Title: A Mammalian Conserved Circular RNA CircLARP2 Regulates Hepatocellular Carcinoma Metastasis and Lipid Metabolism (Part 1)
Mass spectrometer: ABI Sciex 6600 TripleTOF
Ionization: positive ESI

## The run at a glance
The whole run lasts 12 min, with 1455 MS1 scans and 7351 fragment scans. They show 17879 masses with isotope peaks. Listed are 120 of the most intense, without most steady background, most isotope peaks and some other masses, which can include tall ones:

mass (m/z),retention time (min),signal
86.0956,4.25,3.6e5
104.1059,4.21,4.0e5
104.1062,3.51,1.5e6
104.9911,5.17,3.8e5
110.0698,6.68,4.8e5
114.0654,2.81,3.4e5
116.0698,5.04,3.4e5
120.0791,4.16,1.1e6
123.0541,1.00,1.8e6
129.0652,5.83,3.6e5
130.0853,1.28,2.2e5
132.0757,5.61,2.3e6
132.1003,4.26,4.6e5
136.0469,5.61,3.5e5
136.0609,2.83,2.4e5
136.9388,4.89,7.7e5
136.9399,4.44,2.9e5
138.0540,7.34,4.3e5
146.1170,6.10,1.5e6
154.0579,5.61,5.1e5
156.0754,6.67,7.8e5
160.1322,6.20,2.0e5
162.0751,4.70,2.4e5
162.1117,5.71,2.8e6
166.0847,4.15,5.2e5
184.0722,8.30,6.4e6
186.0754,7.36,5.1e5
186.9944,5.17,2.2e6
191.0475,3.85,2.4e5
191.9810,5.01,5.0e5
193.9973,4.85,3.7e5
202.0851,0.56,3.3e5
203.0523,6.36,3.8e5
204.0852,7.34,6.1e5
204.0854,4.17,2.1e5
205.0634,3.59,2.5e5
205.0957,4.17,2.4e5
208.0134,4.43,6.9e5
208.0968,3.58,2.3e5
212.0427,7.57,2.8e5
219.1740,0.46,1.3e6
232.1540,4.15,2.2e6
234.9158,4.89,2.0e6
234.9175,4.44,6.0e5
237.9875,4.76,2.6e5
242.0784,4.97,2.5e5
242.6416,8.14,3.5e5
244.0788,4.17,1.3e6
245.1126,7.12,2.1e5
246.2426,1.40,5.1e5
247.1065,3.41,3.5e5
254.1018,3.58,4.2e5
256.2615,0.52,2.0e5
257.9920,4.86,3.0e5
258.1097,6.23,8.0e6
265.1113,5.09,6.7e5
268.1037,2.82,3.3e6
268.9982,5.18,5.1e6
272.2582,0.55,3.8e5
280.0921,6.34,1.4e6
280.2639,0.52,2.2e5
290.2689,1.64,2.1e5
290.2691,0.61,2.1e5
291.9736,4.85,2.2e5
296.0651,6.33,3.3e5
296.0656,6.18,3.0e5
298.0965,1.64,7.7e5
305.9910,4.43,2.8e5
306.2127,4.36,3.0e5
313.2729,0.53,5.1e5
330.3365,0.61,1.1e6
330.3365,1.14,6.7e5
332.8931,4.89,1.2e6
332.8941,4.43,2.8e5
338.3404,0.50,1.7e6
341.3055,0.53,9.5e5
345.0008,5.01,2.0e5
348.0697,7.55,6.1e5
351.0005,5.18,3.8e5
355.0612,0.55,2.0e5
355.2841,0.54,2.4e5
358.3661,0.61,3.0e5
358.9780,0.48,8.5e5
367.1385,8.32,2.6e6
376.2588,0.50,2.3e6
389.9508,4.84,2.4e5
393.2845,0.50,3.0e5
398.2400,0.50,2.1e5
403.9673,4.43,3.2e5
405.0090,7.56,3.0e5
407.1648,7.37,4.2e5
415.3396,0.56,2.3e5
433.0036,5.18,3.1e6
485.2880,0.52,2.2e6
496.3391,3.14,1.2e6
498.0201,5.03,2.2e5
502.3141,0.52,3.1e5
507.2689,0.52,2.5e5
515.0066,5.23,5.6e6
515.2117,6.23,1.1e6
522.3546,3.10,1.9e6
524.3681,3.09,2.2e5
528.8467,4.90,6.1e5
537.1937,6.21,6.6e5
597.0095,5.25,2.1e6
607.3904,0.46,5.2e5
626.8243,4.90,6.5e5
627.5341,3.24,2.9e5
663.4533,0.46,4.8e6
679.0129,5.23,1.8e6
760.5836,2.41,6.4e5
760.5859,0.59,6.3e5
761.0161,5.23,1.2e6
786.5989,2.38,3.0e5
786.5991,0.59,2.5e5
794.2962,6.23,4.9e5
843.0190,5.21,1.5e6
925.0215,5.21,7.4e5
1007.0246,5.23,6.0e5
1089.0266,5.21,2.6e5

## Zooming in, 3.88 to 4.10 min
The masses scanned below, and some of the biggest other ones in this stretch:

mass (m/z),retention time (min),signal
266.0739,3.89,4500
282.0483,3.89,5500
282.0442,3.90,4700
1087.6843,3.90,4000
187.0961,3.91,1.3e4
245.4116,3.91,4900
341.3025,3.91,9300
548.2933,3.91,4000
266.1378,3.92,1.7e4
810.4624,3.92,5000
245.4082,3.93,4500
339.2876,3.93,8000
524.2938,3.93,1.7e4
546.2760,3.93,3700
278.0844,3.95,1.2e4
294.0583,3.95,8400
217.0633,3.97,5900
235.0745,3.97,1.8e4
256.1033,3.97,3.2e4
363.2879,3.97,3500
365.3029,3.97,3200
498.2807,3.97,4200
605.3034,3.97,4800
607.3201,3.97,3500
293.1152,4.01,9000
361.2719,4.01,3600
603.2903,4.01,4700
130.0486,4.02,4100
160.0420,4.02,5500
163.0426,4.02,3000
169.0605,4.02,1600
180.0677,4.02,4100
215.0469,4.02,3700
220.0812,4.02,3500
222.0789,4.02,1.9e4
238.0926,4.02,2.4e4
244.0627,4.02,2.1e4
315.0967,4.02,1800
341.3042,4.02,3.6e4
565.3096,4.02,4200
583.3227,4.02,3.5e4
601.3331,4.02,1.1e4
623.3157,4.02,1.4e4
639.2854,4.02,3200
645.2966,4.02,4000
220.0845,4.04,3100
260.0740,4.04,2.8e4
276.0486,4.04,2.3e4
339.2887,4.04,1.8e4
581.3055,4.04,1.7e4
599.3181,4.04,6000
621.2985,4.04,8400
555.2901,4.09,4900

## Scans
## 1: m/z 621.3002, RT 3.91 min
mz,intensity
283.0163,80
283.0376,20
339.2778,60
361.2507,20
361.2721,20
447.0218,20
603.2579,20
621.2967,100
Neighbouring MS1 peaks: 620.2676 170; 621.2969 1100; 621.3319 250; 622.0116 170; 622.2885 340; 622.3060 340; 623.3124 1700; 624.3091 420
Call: A weak lead: LPI 20:4, C29H49O12P, [M+H]+. This scan alone may not settle the call.
Annotated peaks:
- 283.0163 = C15H8O4P+
- 361.2721 = C23H37O3+
- 621.2967 = C29H50O12P+ (precursor)

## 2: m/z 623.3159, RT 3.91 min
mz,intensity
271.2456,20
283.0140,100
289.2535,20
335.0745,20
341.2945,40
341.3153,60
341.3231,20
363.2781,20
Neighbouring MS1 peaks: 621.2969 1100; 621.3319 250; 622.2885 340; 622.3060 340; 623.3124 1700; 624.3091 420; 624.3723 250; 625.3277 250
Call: Best ion formula, uncertain: C27H53NaO12P+. This scan alone may not settle the call.

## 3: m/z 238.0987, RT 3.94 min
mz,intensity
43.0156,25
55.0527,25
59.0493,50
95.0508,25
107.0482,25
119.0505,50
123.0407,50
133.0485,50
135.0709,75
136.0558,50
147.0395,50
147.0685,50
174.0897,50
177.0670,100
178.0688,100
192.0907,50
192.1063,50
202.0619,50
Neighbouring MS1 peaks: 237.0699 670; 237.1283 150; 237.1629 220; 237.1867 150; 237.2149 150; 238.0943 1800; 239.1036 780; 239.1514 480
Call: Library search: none. No formula scored well. Fragments with one fitting formula: 59.0493 C3H7O+, 55.0527 C4H7+.

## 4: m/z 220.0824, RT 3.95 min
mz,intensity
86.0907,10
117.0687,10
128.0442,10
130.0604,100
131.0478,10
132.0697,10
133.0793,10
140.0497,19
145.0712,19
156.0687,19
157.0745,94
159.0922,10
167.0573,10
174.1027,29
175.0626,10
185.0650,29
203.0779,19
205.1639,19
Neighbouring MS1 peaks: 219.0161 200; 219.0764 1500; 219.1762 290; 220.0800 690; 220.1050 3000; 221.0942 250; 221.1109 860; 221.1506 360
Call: The ion is C9H10N5O2+. This ion alone may not settle the call. Some main peaks are unassigned, so the spectrum may be mixed. The spectrum may be mixed.

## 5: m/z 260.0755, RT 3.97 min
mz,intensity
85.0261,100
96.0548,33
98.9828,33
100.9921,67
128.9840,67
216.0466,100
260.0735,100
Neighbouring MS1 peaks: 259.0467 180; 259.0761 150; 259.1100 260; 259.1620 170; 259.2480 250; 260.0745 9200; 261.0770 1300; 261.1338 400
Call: The ion is C9H11N5NaO3+. This ion alone may not settle the call.

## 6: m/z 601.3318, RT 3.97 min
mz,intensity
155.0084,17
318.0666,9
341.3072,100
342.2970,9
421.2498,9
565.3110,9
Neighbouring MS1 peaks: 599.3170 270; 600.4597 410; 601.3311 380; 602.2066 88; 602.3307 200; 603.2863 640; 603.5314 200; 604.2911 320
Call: Appears at about the same time as scan 2, and the two masses fit one molecule, C27H53O12P, as [M+Na]+ there and [M+H]+ here. Likely the lipid LPI 18:0 (C27H53O12P, [M+H]+). This scan alone may not settle the call.
Annotated peaks:
- 341.3072 = C21H41O3+
- 421.2498 = C24H38O4P+
- 565.3110 = C27H50O10P+

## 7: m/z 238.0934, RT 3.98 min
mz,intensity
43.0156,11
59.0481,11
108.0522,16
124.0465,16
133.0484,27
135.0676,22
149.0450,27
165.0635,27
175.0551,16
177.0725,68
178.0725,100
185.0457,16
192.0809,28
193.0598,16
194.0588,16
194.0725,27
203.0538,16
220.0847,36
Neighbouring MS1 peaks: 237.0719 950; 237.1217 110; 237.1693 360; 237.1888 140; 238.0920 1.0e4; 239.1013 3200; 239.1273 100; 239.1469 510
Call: Comes out with scan 5, and the two masses fit one molecule, C9H11N5O3, as [M+Na]+ there and [M+H]+ here. [M+H]+ of C9H11N5O3; best candidate, uncertain: Biopterin, CC(O)C(O)c1cnc2[nH]c(=N)nc(O)c2n1.

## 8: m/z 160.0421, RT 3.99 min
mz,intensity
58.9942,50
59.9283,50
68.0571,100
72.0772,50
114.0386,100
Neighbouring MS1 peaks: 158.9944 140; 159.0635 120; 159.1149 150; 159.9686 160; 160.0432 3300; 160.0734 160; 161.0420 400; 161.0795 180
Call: Best ion formula, uncertain: C6H10NO2S+. This scan alone may not settle the call. Some main peaks are unassigned, so the spectrum may be mixed.

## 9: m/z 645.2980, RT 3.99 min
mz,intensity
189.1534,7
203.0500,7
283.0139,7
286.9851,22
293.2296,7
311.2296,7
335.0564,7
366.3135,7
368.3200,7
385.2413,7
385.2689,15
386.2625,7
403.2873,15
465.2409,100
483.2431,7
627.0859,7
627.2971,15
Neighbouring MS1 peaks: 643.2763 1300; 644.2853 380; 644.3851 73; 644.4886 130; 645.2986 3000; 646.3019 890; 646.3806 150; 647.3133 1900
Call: Appears at about the same time as scan 6, and together they fit one molecule, C27H53O12P, as [M+H]+ there and [M+2Na-H]+ here. Without that clue: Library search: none. No formula scored well.

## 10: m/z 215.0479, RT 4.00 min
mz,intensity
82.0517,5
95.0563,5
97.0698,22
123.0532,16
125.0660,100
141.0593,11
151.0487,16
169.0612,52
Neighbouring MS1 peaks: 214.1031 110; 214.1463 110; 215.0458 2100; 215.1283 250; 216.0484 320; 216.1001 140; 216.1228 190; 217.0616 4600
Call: Best ion formula, uncertain: C8H11N2O3S+. This ion alone may not settle the call. Some main peaks are unassigned, so the spectrum may be mixed.

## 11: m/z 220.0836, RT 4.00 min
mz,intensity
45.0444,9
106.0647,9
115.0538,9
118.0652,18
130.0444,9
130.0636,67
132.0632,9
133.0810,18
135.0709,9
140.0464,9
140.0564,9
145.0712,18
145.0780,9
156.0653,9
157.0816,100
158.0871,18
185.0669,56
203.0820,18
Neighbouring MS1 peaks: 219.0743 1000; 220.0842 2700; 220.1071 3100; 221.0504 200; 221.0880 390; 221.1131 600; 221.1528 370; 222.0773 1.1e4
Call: Best ion formula, uncertain: C9H10N5O2+. This ion alone may not settle the call. Some main peaks are unassigned, so the spectrum may be mixed. The spectrum may be mixed.

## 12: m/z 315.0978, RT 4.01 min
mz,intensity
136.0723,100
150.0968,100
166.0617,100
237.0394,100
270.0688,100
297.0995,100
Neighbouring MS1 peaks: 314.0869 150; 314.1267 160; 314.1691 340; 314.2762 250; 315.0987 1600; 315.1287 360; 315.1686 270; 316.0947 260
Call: The ion is C11H20N2NaO5S+. This ion alone may not settle the call.

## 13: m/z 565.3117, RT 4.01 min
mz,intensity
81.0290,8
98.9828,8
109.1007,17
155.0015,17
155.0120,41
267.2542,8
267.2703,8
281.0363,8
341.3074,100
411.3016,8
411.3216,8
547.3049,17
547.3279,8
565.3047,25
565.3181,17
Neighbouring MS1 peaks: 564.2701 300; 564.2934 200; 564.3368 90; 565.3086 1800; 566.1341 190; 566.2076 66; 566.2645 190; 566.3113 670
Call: Appears at about the same time as scan 6, and together they fit one molecule, C27H53O12P, as [M+H]+ there and [M+H-2H2O]+ here. So this ion is probably C27H50O10P+.
Annotated peaks:
- 98.9828 = H4O4P+
- 109.1007 = C8H13+
- 341.3074 = C21H41O3+
- 411.3016 = C24H44O3P+
- 547.3049 = C27H48O9P+
- 565.3181 = C27H50O10P+ (precursor)

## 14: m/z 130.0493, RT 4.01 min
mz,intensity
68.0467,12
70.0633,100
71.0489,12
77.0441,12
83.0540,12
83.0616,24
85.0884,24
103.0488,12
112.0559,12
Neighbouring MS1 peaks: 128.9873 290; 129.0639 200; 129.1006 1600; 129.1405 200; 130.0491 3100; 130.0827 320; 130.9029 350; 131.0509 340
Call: Best ion formula, uncertain: C5H8NO3+. Some main peaks are unassigned, so the spectrum may be mixed.

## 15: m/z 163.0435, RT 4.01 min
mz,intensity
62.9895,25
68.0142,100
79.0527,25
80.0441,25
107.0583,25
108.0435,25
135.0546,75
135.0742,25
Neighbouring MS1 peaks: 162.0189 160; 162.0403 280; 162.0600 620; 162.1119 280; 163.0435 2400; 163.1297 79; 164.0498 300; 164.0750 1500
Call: The ion is C6H11O3S+. May be an in-source fragment. Some main peaks are unassigned, so the spectrum may be mixed.

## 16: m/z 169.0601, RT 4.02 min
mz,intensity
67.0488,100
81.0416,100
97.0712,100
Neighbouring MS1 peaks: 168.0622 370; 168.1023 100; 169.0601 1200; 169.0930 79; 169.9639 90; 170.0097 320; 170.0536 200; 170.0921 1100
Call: Appears at about the same time as scan 10, whose fragments include this mass, so it may be a piece broken off in the ion source. Without that clue: The ion is C7H9N2O3+. This scan alone may not settle the call.

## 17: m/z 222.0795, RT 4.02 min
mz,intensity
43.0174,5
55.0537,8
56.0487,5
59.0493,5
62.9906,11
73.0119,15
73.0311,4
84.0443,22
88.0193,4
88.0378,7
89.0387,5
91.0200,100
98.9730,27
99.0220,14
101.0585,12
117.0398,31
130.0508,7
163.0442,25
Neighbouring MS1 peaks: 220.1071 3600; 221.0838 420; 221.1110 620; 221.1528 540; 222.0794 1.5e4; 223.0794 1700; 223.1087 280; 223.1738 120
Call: [M+H]+ of C8H15NO4S, probably N-Acetyl-S- (3-hydroxypropyl)-cysteine, CC(=O)NC(CSCCCO)C(=O)O.
Chance of each structure for C8H15NO4S [M+H]+:
- N-Acetyl-S- (3-hydroxypropyl)-cysteine, CC(=O)NC(CSCCCO)C(=O)O (0.73)
- N-Acetyl-S-(2-hydroxypropyl)-cysteine, CC(=O)NC(CSCC(C)O)C(=O)O (0.04)
- not listed (0.23)
Annotated peaks:
- 43.0174 = C2H3O+
- 55.0537 = C4H7+
- 56.0487 = C3H6N+
- 59.0493 = C3H7O+
- 62.9906 = CH3OS+
- 73.0119 = C3H5S+
- 84.0443 = C4H6NO+
- 88.0378 = C3H6NO2+
- 89.0387 = C7H5+
- 91.0200 = C3H7OS+
- 98.9730 = H3O4S+
- 101.0585 = C5H9O2+
- 130.0508 = C5H8NO3+

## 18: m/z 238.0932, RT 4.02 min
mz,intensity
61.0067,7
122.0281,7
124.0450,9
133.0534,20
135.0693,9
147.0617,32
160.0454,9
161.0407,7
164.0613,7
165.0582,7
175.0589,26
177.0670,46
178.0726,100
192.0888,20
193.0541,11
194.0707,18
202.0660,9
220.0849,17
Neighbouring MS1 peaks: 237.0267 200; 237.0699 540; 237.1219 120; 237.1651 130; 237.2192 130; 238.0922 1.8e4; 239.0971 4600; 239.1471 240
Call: Elutes with scan 5, and together they fit one molecule, C9H11N5O3, as [M+Na]+ there and [M+H]+ here. That would make the ion C9H12N5O3+.

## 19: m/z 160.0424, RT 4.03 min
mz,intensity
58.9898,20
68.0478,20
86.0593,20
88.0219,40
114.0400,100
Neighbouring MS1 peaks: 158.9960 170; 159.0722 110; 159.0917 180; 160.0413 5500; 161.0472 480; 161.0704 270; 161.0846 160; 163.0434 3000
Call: Best ion formula, uncertain: C6H10NO2S+.

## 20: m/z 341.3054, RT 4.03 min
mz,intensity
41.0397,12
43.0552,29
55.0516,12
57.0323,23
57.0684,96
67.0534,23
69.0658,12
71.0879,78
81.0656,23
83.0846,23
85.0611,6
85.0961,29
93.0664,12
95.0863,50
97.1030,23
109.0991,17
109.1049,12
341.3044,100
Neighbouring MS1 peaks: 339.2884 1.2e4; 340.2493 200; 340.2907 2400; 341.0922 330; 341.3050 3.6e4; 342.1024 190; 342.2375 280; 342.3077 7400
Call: A weak lead: MG 18:0, C21H42O4, [M+H-H2O]+. This scan alone may not settle the call.
Annotated peaks:
- 41.0397 = C3H5+
- 43.0552 = C3H7+
- 57.0323 = C3H5O+
- 57.0684 = C4H9+
- 67.0534 = C5H7+
- 83.0846 = C6H11+
- 95.0863 = C7H11+
- 341.3044 = C21H41O3+ (precursor)

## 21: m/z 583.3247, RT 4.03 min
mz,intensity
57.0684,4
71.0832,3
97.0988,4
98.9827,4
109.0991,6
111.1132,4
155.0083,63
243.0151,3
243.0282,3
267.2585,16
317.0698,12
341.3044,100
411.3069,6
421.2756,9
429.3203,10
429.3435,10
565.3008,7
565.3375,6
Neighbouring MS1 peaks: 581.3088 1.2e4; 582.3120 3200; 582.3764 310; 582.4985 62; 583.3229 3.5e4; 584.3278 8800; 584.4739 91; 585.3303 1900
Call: Appears at about the same time as scan 6, and together they fit one molecule, C27H53O12P, as [M+H]+ there and [M+H-H2O]+ here. A weak lead: LPI 18:0, C27H53O12P, [M+H-H2O]+. This ion alone may not settle the call.
Annotated peaks:
- 57.0684 = C4H9+
- 98.9827 = H4O4P+
- 341.3044 = C21H41O3+
- 411.3069 = C24H43O5+
- 421.2756 = C21H41O8+
- 429.3203 = C24H45O6+

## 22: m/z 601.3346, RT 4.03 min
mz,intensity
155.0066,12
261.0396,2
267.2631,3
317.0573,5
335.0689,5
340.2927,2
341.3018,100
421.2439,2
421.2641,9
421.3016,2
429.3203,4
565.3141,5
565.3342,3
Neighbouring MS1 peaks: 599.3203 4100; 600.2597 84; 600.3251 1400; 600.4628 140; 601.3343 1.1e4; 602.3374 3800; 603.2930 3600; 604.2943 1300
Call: Elutes with scan 2, and together they fit one molecule, C27H53O12P, as [M+Na]+ there and [M+H]+ here. Likely the lipid LPI 18:0 (C27H53O12P, [M+H]+).
Annotated peaks:
- 341.3018 = C21H41O3+
- 565.3141 = C27H50O10P+

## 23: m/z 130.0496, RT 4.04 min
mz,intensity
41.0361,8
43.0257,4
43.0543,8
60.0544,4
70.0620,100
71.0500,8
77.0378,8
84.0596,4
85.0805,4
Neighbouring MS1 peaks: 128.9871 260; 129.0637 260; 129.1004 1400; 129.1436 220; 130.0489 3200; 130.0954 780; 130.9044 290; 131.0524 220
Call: Best ion formula, uncertain: C5H8NO3+. This scan alone may not settle the call. Some main peaks are unassigned, so the spectrum may be mixed.

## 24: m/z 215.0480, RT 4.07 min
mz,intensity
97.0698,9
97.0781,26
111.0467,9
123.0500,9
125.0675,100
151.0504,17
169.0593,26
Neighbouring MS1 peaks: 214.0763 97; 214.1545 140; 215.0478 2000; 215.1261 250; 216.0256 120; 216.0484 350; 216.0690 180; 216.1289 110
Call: Best ion formula, uncertain: C8H11N2O3S+. This ion alone may not settle the call. Some main peaks are unassigned, so the spectrum may be mixed.

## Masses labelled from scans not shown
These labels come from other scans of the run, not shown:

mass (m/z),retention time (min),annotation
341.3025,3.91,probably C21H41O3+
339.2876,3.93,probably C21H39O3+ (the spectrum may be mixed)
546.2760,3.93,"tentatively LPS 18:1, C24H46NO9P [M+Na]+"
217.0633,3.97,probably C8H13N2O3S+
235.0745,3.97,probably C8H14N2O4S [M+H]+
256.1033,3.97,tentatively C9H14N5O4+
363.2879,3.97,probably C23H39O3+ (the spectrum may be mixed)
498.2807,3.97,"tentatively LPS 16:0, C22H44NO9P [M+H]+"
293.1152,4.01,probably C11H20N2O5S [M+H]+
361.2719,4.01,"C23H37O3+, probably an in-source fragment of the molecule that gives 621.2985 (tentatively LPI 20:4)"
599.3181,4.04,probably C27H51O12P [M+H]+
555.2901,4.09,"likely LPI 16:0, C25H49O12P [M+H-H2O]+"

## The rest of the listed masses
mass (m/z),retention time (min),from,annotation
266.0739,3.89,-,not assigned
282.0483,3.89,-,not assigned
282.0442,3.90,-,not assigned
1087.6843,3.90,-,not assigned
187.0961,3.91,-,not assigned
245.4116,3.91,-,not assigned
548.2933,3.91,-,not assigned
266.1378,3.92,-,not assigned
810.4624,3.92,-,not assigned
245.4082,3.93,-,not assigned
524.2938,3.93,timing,probably [M+H]+ of the molecule that gives 546.2760 (tentatively LPS 18:1)
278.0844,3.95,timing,probably [M+Na]+ of the molecule that gives 256.1033 (tentatively C9H13N5O4)
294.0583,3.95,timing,probably [M+K]+ of the molecule that gives 256.1033 (tentatively C9H13N5O4)
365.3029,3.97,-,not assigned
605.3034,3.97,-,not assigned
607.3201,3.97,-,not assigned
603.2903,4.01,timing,probably [M+H-H2O]+ of the molecule that gives 621.2985 (tentatively LPI 20:4)
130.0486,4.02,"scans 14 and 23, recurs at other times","tentatively C5H8NO3+ (the spectrum may be mixed) (perhaps background, or a peak's tail)"
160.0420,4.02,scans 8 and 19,tentatively C6H10NO2S+ (the spectrum may be mixed)
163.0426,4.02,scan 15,probably C6H11O3S+ (the spectrum may be mixed)
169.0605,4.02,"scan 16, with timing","C7H9N2O3+, probably an in-source fragment of the molecule that gives 215.0469 (tentatively C8H11N2O3S+)"
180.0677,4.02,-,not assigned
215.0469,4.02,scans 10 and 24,tentatively C8H11N2O3S+ (the spectrum may be mixed)
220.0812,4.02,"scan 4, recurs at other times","probably C9H10N5O2+ (the spectrum may be mixed) (perhaps background, or a peak's tail)"
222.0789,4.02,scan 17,"likely N-Acetyl-S- (3-hydroxypropyl)-cysteine, C8H15NO4S [M+H]+"
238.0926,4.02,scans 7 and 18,"tentatively Biopterin, C9H11N5O3 [M+H]+"
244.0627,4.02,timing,probably [M+Na]+ of the molecule that gives 222.0789 (likely N-Acetyl-S- (3-hydroxypropyl)-cysteine)
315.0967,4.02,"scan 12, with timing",probably [M+Na]+ of the molecule that gives 293.1152 (C11H20N2O5S)
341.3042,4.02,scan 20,"tentatively MG 18:0, C21H42O4 [M+H-H2O]+"
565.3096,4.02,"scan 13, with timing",probably [M+H-2H2O]+ of the molecule that gives 601.3331 (likely LPI 18:0)
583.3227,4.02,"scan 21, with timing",probably [M+H-H2O]+ of the molecule that gives 601.3331 (likely LPI 18:0)
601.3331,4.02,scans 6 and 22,"likely LPI 18:0, C27H53O12P [M+H]+"
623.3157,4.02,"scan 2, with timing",probably [M+Na]+ of the molecule that gives 601.3331 (likely LPI 18:0)
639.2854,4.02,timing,probably [M+K]+ of the molecule that gives 601.3331 (likely LPI 18:0)
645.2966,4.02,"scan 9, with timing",probably [M+2Na-H]+ of the molecule that gives 601.3331 (likely LPI 18:0)
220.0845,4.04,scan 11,tentatively C9H10N5O2+ (the spectrum may be mixed)
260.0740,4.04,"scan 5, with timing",probably [M+Na]+ of the molecule that gives 238.0926 (tentatively Biopterin)
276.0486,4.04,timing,probably [M+K]+ of the molecule that gives 238.0926 (tentatively Biopterin)
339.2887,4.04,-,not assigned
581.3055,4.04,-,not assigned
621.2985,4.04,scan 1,"tentatively LPI 20:4, C29H49O12P [M+H]+"

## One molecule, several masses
- At 3.93 min, 2 masses probably come from one molecule, tentatively LPS 18:1 (C24H46NO9P): 546.2760 [M+Na]+ and 524.2938 [M+H]+.
- At 3.97 min, 3 masses probably come from one molecule, C9H13N5O4: 256.1033 [M+H]+, 278.0844 [M+Na]+ and 294.0583 [M+K]+.
- At 4.01 min, 2 masses probably come from one molecule, C11H20N2O5S: 293.1152 [M+H]+ and 315.0967 [M+Na]+.
- At 4.02 min, 2 masses probably come from one molecule, likely N-Acetyl-S- (3-hydroxypropyl)-cysteine (C8H15NO4S): 222.0789 [M+H]+ and 244.0627 [M+Na]+.
- At 4.02 min, 6 masses probably come from one molecule, likely LPI 18:0 (C27H53O12P): 601.3331 [M+H]+, 623.3157 [M+Na]+, 639.2854 [M+K]+, 583.3227 [M+H-H2O]+, 565.3096 [M+H-2H2O]+ and 645.2966 [M+2Na-H]+.
- At 4.02 min, 3 masses probably come from one molecule, tentatively Biopterin (C9H11N5O3): 238.0926 [M+H]+, 260.0740 [M+Na]+ and 276.0486 [M+K]+.
- At 4.04 min, 3 masses probably come from one molecule, tentatively LPI 20:4 (C29H49O12P): 621.2985 [M+H]+, 603.2903 [M+H-H2O]+ and 361.2719 fragment.